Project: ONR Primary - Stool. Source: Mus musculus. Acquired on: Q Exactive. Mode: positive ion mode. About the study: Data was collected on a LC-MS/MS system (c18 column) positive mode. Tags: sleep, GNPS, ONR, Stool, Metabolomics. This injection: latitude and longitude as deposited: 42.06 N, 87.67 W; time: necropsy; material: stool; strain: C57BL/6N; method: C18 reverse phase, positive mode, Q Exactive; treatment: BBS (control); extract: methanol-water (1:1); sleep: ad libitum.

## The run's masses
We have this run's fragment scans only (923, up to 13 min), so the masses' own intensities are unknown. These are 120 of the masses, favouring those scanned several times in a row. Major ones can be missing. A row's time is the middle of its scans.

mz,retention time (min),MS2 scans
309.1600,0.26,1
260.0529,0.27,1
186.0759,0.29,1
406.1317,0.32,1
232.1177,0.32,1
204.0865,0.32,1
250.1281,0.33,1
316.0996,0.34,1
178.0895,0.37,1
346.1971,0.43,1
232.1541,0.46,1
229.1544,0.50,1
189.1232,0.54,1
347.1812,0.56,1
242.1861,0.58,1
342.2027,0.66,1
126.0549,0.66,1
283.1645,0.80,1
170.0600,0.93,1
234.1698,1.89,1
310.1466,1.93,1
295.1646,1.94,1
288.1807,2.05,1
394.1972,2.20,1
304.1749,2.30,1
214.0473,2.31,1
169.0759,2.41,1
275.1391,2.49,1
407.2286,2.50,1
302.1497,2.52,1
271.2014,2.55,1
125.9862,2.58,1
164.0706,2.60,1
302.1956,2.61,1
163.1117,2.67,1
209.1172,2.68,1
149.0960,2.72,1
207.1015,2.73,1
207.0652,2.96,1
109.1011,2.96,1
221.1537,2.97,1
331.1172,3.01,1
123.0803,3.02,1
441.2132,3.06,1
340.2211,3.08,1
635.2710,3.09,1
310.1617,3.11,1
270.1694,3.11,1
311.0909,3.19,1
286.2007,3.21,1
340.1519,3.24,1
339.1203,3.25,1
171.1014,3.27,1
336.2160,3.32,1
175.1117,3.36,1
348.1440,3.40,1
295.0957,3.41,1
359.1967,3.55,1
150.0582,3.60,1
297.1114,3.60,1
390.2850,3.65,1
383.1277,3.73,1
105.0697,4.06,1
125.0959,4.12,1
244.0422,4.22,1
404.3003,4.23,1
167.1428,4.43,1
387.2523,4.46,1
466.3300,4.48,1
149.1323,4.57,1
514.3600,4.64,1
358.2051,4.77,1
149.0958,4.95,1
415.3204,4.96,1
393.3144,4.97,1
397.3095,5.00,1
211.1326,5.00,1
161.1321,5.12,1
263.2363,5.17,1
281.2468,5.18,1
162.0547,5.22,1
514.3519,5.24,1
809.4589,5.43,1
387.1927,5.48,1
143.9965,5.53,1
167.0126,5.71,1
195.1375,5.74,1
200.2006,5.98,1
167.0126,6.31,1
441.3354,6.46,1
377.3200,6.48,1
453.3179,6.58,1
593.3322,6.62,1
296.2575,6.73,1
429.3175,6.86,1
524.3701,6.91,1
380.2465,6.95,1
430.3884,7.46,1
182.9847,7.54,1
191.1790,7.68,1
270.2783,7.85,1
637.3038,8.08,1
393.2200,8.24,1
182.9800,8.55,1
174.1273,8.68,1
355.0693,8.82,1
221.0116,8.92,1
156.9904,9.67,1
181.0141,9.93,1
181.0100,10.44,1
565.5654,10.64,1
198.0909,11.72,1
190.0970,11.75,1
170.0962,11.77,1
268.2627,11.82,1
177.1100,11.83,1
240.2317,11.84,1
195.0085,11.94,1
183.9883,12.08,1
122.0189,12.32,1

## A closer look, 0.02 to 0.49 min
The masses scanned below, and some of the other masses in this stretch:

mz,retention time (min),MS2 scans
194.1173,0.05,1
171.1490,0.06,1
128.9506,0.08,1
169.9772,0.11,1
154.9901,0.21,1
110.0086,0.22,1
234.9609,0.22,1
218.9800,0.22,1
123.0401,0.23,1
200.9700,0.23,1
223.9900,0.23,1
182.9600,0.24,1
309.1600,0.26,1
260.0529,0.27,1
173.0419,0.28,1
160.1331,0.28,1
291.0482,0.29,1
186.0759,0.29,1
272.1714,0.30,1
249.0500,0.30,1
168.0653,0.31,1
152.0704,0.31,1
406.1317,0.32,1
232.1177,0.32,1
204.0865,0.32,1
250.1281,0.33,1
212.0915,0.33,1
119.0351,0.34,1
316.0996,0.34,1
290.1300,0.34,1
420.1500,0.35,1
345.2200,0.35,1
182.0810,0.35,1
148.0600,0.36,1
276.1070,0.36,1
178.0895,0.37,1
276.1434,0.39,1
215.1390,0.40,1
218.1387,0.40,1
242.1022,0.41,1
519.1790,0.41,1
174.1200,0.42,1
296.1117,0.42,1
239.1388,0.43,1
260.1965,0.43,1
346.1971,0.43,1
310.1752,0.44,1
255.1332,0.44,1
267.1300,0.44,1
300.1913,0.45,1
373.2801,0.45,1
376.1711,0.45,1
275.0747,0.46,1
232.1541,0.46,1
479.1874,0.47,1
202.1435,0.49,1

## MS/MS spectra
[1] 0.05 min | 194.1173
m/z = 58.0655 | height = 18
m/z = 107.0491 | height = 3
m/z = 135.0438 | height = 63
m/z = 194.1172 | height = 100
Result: [M]+ of C11H16NO2; a weak lead is (4-carboxyphenyl)methyl-trimethylazanium, C[N+](C)(C)Cc1ccc(C(=O)O)cc1 or something close to it. Confidence 0.52.
Ranked candidates for C11H16NO2 [M]+:
  (4-carboxyphenyl)methyl-trimethylazanium, C[N+](C)(C)Cc1ccc(C(=O)O)cc1 35%
  (3-carboxyphenyl)methyl-trimethylazanium, C[N+](C)(C)Cc1cccc(C(=O)O)c1 6%
  other 59%
Peaks:
  m/z 194.1172 precursor
  m/z 135.0438 C8H7O2+ loss of C3H9N
  m/z 107.0491 C7H7O+ loss of C4H9NO
  m/z 58.0655 C3H8N+ loss of C8H8O2

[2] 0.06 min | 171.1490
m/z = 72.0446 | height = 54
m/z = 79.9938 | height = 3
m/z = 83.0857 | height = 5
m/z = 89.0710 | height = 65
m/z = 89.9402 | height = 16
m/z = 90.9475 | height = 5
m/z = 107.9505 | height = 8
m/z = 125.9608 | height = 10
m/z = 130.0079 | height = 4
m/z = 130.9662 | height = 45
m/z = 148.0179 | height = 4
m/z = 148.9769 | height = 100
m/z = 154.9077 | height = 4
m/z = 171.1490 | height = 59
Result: Ion formula probably C9H19N2O+.

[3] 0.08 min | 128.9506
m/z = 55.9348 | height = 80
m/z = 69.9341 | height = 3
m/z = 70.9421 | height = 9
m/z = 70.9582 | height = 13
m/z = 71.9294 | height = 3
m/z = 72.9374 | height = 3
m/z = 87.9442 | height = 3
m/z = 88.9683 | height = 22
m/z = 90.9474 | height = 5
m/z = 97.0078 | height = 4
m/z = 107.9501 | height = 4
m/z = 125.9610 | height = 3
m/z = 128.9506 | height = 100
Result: Reads as inorganic or metal-containing ion. Confidence 0.80.

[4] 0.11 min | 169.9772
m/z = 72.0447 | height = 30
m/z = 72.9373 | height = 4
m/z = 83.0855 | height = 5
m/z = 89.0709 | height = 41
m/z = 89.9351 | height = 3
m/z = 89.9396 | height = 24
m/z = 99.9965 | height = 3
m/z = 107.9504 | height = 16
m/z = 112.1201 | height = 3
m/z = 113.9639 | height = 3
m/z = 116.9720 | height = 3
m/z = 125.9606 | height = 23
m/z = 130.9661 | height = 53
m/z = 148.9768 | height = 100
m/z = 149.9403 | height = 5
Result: Reads as inorganic or metal-containing ion. Confidence 0.80.

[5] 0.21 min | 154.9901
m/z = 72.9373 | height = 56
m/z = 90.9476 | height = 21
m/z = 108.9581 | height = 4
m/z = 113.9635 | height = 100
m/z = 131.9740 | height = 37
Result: Reads as inorganic or metal-containing ion. Confidence 0.80.

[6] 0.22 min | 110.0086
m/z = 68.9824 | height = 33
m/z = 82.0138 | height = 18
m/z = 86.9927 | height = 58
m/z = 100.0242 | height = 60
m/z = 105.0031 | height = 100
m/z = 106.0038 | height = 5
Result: Probably not a sample metabolite as such: magnesium adduct ion, MgC3H4NO2+. Confidence 0.96.

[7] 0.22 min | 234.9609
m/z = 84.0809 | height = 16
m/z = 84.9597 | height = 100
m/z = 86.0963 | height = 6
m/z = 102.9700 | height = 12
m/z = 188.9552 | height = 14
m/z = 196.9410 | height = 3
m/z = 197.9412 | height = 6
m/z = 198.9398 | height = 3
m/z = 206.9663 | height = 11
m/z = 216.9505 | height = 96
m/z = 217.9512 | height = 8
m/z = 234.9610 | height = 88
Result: Reads as inorganic or metal-containing ion. Confidence 0.80.

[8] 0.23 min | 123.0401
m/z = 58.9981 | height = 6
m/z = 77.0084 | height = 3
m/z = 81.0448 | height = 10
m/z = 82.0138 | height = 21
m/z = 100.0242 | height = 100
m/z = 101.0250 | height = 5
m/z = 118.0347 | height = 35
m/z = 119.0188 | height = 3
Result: Probably not a sample metabolite as such: magnesium adduct ion, MgC4H7N2O+. Confidence 0.89.

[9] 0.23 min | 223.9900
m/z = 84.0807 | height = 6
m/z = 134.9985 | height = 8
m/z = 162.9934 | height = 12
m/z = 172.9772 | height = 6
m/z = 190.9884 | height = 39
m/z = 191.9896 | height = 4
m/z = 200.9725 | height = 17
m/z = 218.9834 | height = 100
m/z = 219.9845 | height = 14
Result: Reads as metal adduct ion. Confidence 0.58.

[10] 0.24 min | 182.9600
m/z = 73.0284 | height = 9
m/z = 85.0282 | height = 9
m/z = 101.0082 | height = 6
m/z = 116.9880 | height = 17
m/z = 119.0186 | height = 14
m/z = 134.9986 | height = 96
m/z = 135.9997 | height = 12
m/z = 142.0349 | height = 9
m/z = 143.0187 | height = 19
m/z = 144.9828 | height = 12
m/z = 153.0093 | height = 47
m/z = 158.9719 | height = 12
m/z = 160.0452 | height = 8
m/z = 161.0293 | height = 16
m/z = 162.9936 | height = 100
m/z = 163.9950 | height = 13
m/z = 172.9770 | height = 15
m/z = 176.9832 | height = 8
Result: No formula scored well. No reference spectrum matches.

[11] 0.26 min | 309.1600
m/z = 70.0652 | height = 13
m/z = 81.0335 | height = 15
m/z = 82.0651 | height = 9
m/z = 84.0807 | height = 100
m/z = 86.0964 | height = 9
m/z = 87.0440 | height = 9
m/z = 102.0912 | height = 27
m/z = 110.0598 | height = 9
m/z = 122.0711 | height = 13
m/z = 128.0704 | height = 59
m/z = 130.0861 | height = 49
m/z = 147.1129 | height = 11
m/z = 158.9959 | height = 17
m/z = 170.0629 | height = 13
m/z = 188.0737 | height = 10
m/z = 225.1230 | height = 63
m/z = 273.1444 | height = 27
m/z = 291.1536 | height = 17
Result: By mass alone: 147.1129 C6H15N2O2+, 130.0861 C6H12NO2+, 128.0704 C6H10NO2+, 122.0711 C6H8N3+, 102.0912 C5H12NO+, 87.0440 C4H7O2+, 86.0964 C5H12N+, 84.0807 C5H10N+, 82.0651 C5H8N+, 81.0335 C5H5O+, 70.0652 C4H8N+. Often a marker: 84.0807 (lysine or pipecolate immonium); isomers are possible. No formula scored well. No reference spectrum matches.

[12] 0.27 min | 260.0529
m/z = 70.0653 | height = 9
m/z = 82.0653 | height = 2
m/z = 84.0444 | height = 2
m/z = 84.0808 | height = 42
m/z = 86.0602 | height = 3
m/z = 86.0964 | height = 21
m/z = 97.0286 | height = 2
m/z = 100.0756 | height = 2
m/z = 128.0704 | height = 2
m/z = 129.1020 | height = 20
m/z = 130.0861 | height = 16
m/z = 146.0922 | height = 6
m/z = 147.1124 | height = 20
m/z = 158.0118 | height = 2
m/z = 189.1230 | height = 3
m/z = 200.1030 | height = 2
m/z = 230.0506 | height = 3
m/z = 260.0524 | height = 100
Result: Ion formula probably C8H15KNO6+. This ion alone may not settle the call. Confidence 0.56.
Peaks:
  m/z 260.0524 precursor
  m/z 130.0861 C6H12NO2+ loss of C2H3KO4
  m/z 128.0704 C6H10NO2+ loss of C2H5KO4
  m/z 100.0756 C5H10NO+ loss of C3H5KO5
  m/z 97.0286 C5H5O2+
  m/z 86.0964 C5H12N+ loss of C3H3KO6
  m/z 86.0602 C4H8NO+ loss of C4H7KO5
  m/z 84.0808 C5H10N+ loss of C3H5KO6
  m/z 84.0444 C4H6NO+ loss of C4H9KO5
  m/z 82.0653 C5H8N+ loss of C3H7KO6
  m/z 70.0653 C4H8N+ loss of C4H7KO6

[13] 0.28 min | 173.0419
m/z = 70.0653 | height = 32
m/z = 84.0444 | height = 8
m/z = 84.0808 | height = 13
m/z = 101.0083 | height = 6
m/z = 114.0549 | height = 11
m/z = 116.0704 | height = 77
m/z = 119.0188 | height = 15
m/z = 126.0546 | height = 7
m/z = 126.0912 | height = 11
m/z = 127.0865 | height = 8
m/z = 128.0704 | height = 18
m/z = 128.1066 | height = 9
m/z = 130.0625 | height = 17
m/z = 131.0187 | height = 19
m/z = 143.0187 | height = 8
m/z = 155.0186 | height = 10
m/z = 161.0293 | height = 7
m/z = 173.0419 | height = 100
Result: No formula scored well. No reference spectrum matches.

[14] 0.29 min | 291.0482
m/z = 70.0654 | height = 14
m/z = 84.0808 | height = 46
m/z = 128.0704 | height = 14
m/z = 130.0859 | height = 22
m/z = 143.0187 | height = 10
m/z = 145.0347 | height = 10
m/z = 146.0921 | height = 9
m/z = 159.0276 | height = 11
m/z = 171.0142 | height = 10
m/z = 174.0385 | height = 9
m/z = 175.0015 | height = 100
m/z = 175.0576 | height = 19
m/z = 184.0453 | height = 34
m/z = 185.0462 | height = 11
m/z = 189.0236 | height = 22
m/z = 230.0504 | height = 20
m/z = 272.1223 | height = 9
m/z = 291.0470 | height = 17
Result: Ion formula probably C10H12KN4O4+. This ion alone may not settle the call. Confidence 0.65.
Peaks:
  m/z 291.0470 precursor
  m/z 171.0142 C4H3N4O4+ loss of C6H9K
  m/z 128.0704 C6H10NO2+ loss of C4H2KN3O2
  m/z 84.0808 C5H10N+
  m/z 70.0654 C4H8N+

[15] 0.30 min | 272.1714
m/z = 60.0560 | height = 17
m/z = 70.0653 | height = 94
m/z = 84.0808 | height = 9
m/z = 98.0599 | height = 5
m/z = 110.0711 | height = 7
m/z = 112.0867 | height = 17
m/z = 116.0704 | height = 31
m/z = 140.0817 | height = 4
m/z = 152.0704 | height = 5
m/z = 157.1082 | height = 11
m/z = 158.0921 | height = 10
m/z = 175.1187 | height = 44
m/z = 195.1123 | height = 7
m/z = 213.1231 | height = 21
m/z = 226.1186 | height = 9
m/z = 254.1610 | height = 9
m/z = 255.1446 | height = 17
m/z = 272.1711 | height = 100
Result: [M+H]+ of Prolylarginine (C11H21N5O3); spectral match. N=C(N)NCCCC(NC(=O)C1CCCN1)C(=O)O.
Peaks:
  m/z 272.1711 precursor
  m/z 255.1446 C11H19N4O3+ loss of NH3
  m/z 254.1610 C11H20N5O2+ loss of H2O
  m/z 226.1186 C10H16N3O3+ loss of CH6N2
  m/z 213.1231 C10H17N2O3+ (*CCCC(NC(=O)C1CCCN1)C(=O)O)
  m/z 195.1123 C10H15N2O2+ loss of CH7N3O
  m/z 175.1187 C6H15N4O2+ (*NC(CCCNC(=N)N)C(=O)O)
  m/z 158.0921 C6H12N3O2+ (*C(CCCNC(=N)N)C(=O)O)
  m/z 157.1082 C6H13N4O+ loss of C5H9NO2
  m/z 140.0817 C6H10N3O+ loss of C5H12N2O2
  m/z 116.0704 C5H10NO2+ loss of C6H12N4O
  m/z 112.0867 C5H10N3+ loss of C6H12N2O3
  m/z 110.0711 C5H8N3+ loss of C6H14N2O3
  m/z 98.0599 C5H8NO+ (*C(=O)C1CCCN1)
  m/z 84.0808 C5H10N+ loss of C6H12N4O3
  m/z 70.0653 C4H8N+ pyrrolinium (proline/pyrrolidine immonium)

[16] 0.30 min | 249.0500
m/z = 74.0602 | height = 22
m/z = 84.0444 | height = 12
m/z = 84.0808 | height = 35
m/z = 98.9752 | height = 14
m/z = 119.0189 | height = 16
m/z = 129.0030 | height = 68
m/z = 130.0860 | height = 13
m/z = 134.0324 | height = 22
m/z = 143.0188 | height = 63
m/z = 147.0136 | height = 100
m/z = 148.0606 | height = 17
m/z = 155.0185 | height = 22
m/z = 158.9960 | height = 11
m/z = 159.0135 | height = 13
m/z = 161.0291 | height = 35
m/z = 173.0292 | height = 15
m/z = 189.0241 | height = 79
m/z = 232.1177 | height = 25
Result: By mass alone: 84.0444 C4H6NO+, 74.0602 C3H8NO+. No formula scored well. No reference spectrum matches.

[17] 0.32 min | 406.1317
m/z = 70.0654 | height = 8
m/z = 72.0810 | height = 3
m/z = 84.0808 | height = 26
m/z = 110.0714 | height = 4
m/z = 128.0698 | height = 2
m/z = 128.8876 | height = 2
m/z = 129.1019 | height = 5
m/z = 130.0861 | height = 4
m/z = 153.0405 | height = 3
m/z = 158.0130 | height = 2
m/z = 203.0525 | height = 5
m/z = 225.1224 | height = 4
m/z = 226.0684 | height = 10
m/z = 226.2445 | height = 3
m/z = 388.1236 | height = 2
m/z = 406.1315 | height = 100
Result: Ion C14H25NNaO11+, likely [M+Na]+ of C14H25NO11; structure open. Confidence 0.92.
Ranked candidates for C14H25NO11 [M+Na]+:
  GlcNAcbeta1-3Galbeta, CC(=O)NC1C(OC2C(O)C(O)OC(CO)C2O)OC(CO)C(O)C1O 18%
  beta-GalNAc-(1->4)-Gal, CC(=O)NC1C(OC2C(CO)OC(O)C(O)C2O)OC(CO)C(O)C1O 6%
  Glycan Lacto-N-biose, CC(=O)NC1C(O)OC(CO)C(O)C1OC1OC(CO)C(O)C(O)C1O 4%
  1D-myo-inositol 2-acetamido-2-deoxy-glucopyranoside, CC(=O)NC1C(OC2C(O)C(O)C(O)C(O)C2O)OC(CO)C(O)C1O 3%
  CC(=O)NC1C(CO)OC(O)C(O)C1OC1OC(CO)C(O)C(O)C1O 3%
  other 66%
Peaks:
  m/z 406.1315 precursor
  m/z 226.0684 C8H13NNaO5+ loss of C6H12O6
  m/z 203.0525 C6H12NaO6+
  m/z 130.0861 C6H12NO2+
  m/z 128.0698 C6H10NO2+
  m/z 84.0808 C5H10N+
  m/z 72.0810 C4H10N+
  m/z 70.0654 C4H8N+

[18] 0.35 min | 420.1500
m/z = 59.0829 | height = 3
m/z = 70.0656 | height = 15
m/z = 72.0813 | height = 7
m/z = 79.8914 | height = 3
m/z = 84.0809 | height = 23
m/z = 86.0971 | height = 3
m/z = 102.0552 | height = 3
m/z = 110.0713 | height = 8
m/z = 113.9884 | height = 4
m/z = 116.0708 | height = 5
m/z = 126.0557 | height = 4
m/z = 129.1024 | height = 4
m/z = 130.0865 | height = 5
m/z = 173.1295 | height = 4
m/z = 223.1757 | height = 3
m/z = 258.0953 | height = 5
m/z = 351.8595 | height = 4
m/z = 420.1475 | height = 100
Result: By mass alone: 130.0865 C6H12NO2+, 129.1024 C6H13N2O+, 116.0708 C5H10NO2+, 102.0552 C4H8NO2+, 86.0971 C5H12N+, 84.0809 C5H10N+, 72.0813 C4H10N+, 70.0656 C4H8N+. Often a marker: 84.0809 (lysine or pipecolate immonium), 70.0656 (proline immonium); isomers are possible. No formula scored well. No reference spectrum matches.

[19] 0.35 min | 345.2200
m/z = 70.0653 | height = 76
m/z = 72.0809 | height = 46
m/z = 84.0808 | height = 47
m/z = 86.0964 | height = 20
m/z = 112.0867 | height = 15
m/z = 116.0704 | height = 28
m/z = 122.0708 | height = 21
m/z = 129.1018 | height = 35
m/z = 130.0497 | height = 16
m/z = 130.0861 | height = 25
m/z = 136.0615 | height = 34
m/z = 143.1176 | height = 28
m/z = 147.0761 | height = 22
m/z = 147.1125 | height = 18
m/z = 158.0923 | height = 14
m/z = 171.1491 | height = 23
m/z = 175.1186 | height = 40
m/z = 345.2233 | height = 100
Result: Ranked ion formulas (unconfirmed): C17H33N2O3S+ 0.57. Top candidate: [M+H]+ of C17H32N2O3S. If C17H33N2O3S+: fragment formulas: 171.1491 C9H19N2O+, 147.1125 C6H15N2O2+, 147.0761 C5H11N2O3+, 143.1176 C7H15N2O+, 130.0861 C6H12NO2+, 130.0497 C5H8NO3+, 129.1018 C6H13N2O+, 116.0704 C5H10NO2+, 86.0964 C5H12N+, 84.0808 C5H10N+, 72.0809 C4H10N+, 70.0653 C4H8N+. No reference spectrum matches.

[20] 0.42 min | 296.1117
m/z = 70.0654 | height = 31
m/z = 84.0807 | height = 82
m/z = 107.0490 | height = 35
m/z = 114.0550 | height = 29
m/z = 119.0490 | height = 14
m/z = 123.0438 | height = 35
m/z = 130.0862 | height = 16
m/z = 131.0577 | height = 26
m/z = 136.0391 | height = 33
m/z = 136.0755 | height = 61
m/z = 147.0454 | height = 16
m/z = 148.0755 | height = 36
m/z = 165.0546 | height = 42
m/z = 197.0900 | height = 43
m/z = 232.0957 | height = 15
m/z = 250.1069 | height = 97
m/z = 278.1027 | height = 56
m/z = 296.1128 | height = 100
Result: Ion C14H18NO6+, likely [M+H]+ of C14H17NO6; structure open. Confidence 0.72.
Peaks:
  m/z 296.1128 precursor
  m/z 278.1027 C14H16NO5+ loss of H2O
  m/z 250.1069 C13H16NO4+ loss of CH2O2
  m/z 232.0957 C13H14NO3+ loss of CH2O2 + H2O
  m/z 165.0546 C9H9O3+ loss of C5H9NO3
  m/z 148.0755 C9H10NO+ loss of C5H8O5
  m/z 136.0755 C8H10NO+ loss of C6H8O5
  m/z 136.0391 C7H6NO2+ loss of C7H12O4
  m/z 130.0862 C6H12NO2+ loss of C8H6O4
  m/z 123.0438 C7H7O2+ loss of C7H11NO4
  m/z 119.0490 C8H7O+ loss of C6H11NO5
  m/z 114.0550 C5H8NO2+ loss of C9H10O4
  m/z 107.0490 C7H7O+ loss of C7H11NO5
  m/z 84.0807 C5H10N+
  m/z 70.0654 C4H8N+

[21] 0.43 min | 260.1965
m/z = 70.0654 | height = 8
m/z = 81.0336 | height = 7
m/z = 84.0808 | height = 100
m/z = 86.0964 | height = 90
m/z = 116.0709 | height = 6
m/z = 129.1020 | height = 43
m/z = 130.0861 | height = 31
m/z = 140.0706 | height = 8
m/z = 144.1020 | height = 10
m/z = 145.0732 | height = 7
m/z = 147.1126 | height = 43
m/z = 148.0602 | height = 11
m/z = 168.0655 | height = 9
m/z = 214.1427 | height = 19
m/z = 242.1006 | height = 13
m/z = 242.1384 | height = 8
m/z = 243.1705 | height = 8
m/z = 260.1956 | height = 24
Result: Composition C12H26N3O3+; not identified further. Confidence 1.00. Likely class: Carboxylic acids and derivatives. May be an in-source fragment.
Peaks:
  m/z 260.1956 precursor
  m/z 243.1705 C12H23N2O3+ loss of NH3
  m/z 214.1427 C11H20NO3+ loss of CH6N2
  m/z 147.1126 C6H15N2O2+ loss of C6H11NO
  m/z 144.1020 C7H14NO2+ loss of C5H12N2O
  m/z 140.0706 C7H10NO2+
  m/z 130.0861 C6H12NO2+ loss of C6H14N2O
  m/z 129.1020 C6H13N2O+ loss of C6H13NO2
  m/z 116.0709 C5H10NO2+ loss of C7H16N2O
  m/z 86.0964 C5H12N+ loss of C7H14N2O3
  m/z 84.0808 C5H10N+ loss of C7H16N2O3
  m/z 81.0336 C5H5O+
  m/z 70.0654 C4H8N+ loss of C8H18N2O3

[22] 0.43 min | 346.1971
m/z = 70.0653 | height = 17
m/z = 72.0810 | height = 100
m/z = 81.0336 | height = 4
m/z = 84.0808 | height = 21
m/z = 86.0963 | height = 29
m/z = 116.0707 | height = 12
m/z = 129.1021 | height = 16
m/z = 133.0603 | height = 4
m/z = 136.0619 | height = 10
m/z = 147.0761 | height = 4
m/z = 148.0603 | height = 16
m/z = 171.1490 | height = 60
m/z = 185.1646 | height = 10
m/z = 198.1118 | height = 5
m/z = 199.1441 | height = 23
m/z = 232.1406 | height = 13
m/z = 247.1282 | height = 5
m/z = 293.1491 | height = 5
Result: [M+H]+ of C15H27N3O6; a weak lead is Val-Val-Glu, CC(C)C(N)C(=O)NC(C(=O)NC(CCC(=O)O)C(=O)O)C(C)C or something close to it. Confidence 0.51.
Ranked candidates for C15H27N3O6 [M+H]+:
  Val-Val-Glu, CC(C)C(N)C(=O)NC(C(=O)NC(CCC(=O)O)C(=O)O)C(C)C 42%
  Val-Glu-Val, CC(C)C(N)C(=O)NC(CCC(=O)O)C(=O)NC(C(=O)O)C(C)C 3%
  other 55%
Peaks:
  m/z 293.1491 C15H21N2O4+ loss of 2 H2O + NH3
  m/z 247.1282 C10H19N2O5+ loss of C5H9NO
  m/z 199.1441 C10H19N2O2+ loss of C5H9NO4
  m/z 198.1118 C10H16NO3+ loss of C5H12N2O3
  m/z 185.1646 C10H21N2O+ loss of C5H7NO5
  m/z 171.1490 C9H19N2O+ loss of C6H9NO5
  m/z 148.0603 C5H10NO4+ loss of C10H18N2O2
  m/z 129.1021 C6H13N2O+
  m/z 116.0707 C5H10NO2+
  m/z 86.0963 C5H12N+
  m/z 84.0808 C5H10N+
  m/z 72.0810 C4H10N+
  m/z 70.0653 C4H8N+

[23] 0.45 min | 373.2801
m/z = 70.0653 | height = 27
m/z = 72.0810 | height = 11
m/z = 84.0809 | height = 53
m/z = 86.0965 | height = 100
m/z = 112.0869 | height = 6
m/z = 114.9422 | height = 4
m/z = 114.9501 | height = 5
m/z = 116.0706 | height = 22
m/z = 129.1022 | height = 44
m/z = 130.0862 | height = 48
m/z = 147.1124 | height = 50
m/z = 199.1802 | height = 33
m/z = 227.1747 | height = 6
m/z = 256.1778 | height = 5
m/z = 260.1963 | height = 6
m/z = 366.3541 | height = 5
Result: Level 2: isoleucylisoleucyllysine | C18H36N4O4 | [M+H]+ | CCC(C)C(N)C(=O)NC(C(=O)NC(CCCCN)C(=O)O)C(C)CC A positional isomer or stereoisomer could give the same spectrum.
Peaks:
  m/z 260.1963 C12H26N3O3+ loss of C6H11NO
  m/z 227.1747 C12H23N2O2+ loss of C6H14N2O2
  m/z 199.1802 C11H23N2O+ loss of C7H14N2O3
  m/z 147.1124 C6H15N2O2+
  m/z 130.0862 C6H12NO2+
  m/z 129.1022 C6H13N2O+
  m/z 116.0706 C5H10NO2+
  m/z 86.0965 C5H12N+
  m/z 84.0809 C5H10N+
  m/z 72.0810 C4H10N+
  m/z 70.0653 C4H8N+

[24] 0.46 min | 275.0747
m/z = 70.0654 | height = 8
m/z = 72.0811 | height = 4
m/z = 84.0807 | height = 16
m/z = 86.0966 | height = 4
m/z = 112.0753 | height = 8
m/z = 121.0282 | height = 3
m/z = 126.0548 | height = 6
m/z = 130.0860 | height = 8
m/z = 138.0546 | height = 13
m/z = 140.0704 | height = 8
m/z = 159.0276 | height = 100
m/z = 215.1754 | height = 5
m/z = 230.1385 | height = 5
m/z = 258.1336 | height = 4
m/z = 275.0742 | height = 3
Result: [M+Na]+ of C10H12N4O4, probably Deoxyinosine, O=c1[nH]cnc2c1ncn2C1CC(O)C(CO)O1. Confidence 0.72.
Ranked candidates for C10H12N4O4 [M+Na]+:
  Deoxyinosine, O=c1[nH]cnc2c1ncn2C1CC(O)C(CO)O1 72%
  other 28%
Peaks:
  m/z 275.0742 precursor
  m/z 159.0276 C5H4N4NaO+ loss of C5H8O3
  m/z 140.0704 C7H10NO2+ loss of C3H2N3NaO2
  m/z 138.0546 C7H8NO2+ loss of C3H4N3NaO2
  m/z 126.0548 C6H8NO2+ loss of C4H4N3NaO2
  m/z 112.0753 C6H10NO+ loss of C4H2N3NaO3
  m/z 84.0807 C5H10N+ loss of C5H2N3NaO4
  m/z 72.0811 C4H10N+
  m/z 70.0654 C4H8N+

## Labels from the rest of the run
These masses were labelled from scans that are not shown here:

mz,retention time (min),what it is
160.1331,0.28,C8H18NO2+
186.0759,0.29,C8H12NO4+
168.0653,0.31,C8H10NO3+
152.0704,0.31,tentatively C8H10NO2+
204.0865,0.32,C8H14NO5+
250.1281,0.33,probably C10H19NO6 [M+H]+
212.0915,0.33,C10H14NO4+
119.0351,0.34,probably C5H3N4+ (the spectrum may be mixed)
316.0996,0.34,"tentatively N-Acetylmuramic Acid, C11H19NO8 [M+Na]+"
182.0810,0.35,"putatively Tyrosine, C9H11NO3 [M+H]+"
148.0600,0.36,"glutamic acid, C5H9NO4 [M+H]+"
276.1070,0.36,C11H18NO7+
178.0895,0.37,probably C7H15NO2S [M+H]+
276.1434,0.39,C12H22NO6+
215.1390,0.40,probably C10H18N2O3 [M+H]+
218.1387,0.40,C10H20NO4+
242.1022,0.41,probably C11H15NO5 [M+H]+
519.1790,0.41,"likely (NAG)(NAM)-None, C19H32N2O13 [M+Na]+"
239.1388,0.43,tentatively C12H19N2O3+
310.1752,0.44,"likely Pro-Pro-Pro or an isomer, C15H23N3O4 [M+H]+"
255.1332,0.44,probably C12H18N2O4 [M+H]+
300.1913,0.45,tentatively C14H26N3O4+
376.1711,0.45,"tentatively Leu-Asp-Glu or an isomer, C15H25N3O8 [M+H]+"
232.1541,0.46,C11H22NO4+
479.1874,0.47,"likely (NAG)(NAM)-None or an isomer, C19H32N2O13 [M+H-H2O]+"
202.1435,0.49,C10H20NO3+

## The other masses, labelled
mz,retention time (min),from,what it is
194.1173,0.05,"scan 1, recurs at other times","tentatively (4-carboxyphenyl)methyl-trimethylazanium or an isomer, C11H16NO2 [M]+, usually a lab contaminant (perhaps background, or a peak's tail)"
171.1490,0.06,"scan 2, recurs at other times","tentatively C9H19N2O+ (perhaps background, or a peak's tail)"
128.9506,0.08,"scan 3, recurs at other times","probably an inorganic or metal-containing ion (perhaps background, or a peak's tail)"
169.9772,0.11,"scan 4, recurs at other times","probably an inorganic or metal-containing ion (perhaps background, or a peak's tail)"
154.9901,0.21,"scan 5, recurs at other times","probably an inorganic or metal-containing ion (perhaps background, or a peak's tail)"
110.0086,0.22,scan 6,probably a magnesium adduct ion
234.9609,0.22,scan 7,probably an inorganic or metal-containing ion
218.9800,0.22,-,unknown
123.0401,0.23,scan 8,probably a magnesium adduct ion
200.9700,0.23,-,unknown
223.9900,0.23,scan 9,probably a metal adduct ion
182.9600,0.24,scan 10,unknown
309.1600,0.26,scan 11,unknown
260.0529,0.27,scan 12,tentatively C8H15KNO6+
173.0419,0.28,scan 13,unknown
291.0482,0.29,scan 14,tentatively C10H12KN4O4+
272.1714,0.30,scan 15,"putatively Prolylarginine, C11H21N5O3 [M+H]+"
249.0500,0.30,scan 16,unknown
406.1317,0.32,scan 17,probably C14H25NO11 [M+Na]+
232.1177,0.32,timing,probably [M+H-H2O]+ of the molecule that gives 250.1281 (C10H19NO6)
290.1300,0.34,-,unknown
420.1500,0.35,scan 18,unknown
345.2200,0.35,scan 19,unknown
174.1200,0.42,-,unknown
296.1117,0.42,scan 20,probably C14H17NO6 [M+H]+
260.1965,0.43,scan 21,C12H26N3O3+
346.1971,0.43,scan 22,"tentatively Val-Val-Glu or an isomer, C15H27N3O6 [M+H]+"
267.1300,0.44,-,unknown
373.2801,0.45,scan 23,"putatively isoleucylisoleucyllysine or an isomer, C18H36N4O4 [M+H]+"
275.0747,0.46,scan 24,"likely Deoxyinosine, C10H12N4O4 [M+Na]+"

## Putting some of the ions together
- At 0.33 min, 2 masses probably come from one molecule, C10H19NO6: 250.1281 [M+H]+ and 232.1177 [M+H-H2O]+.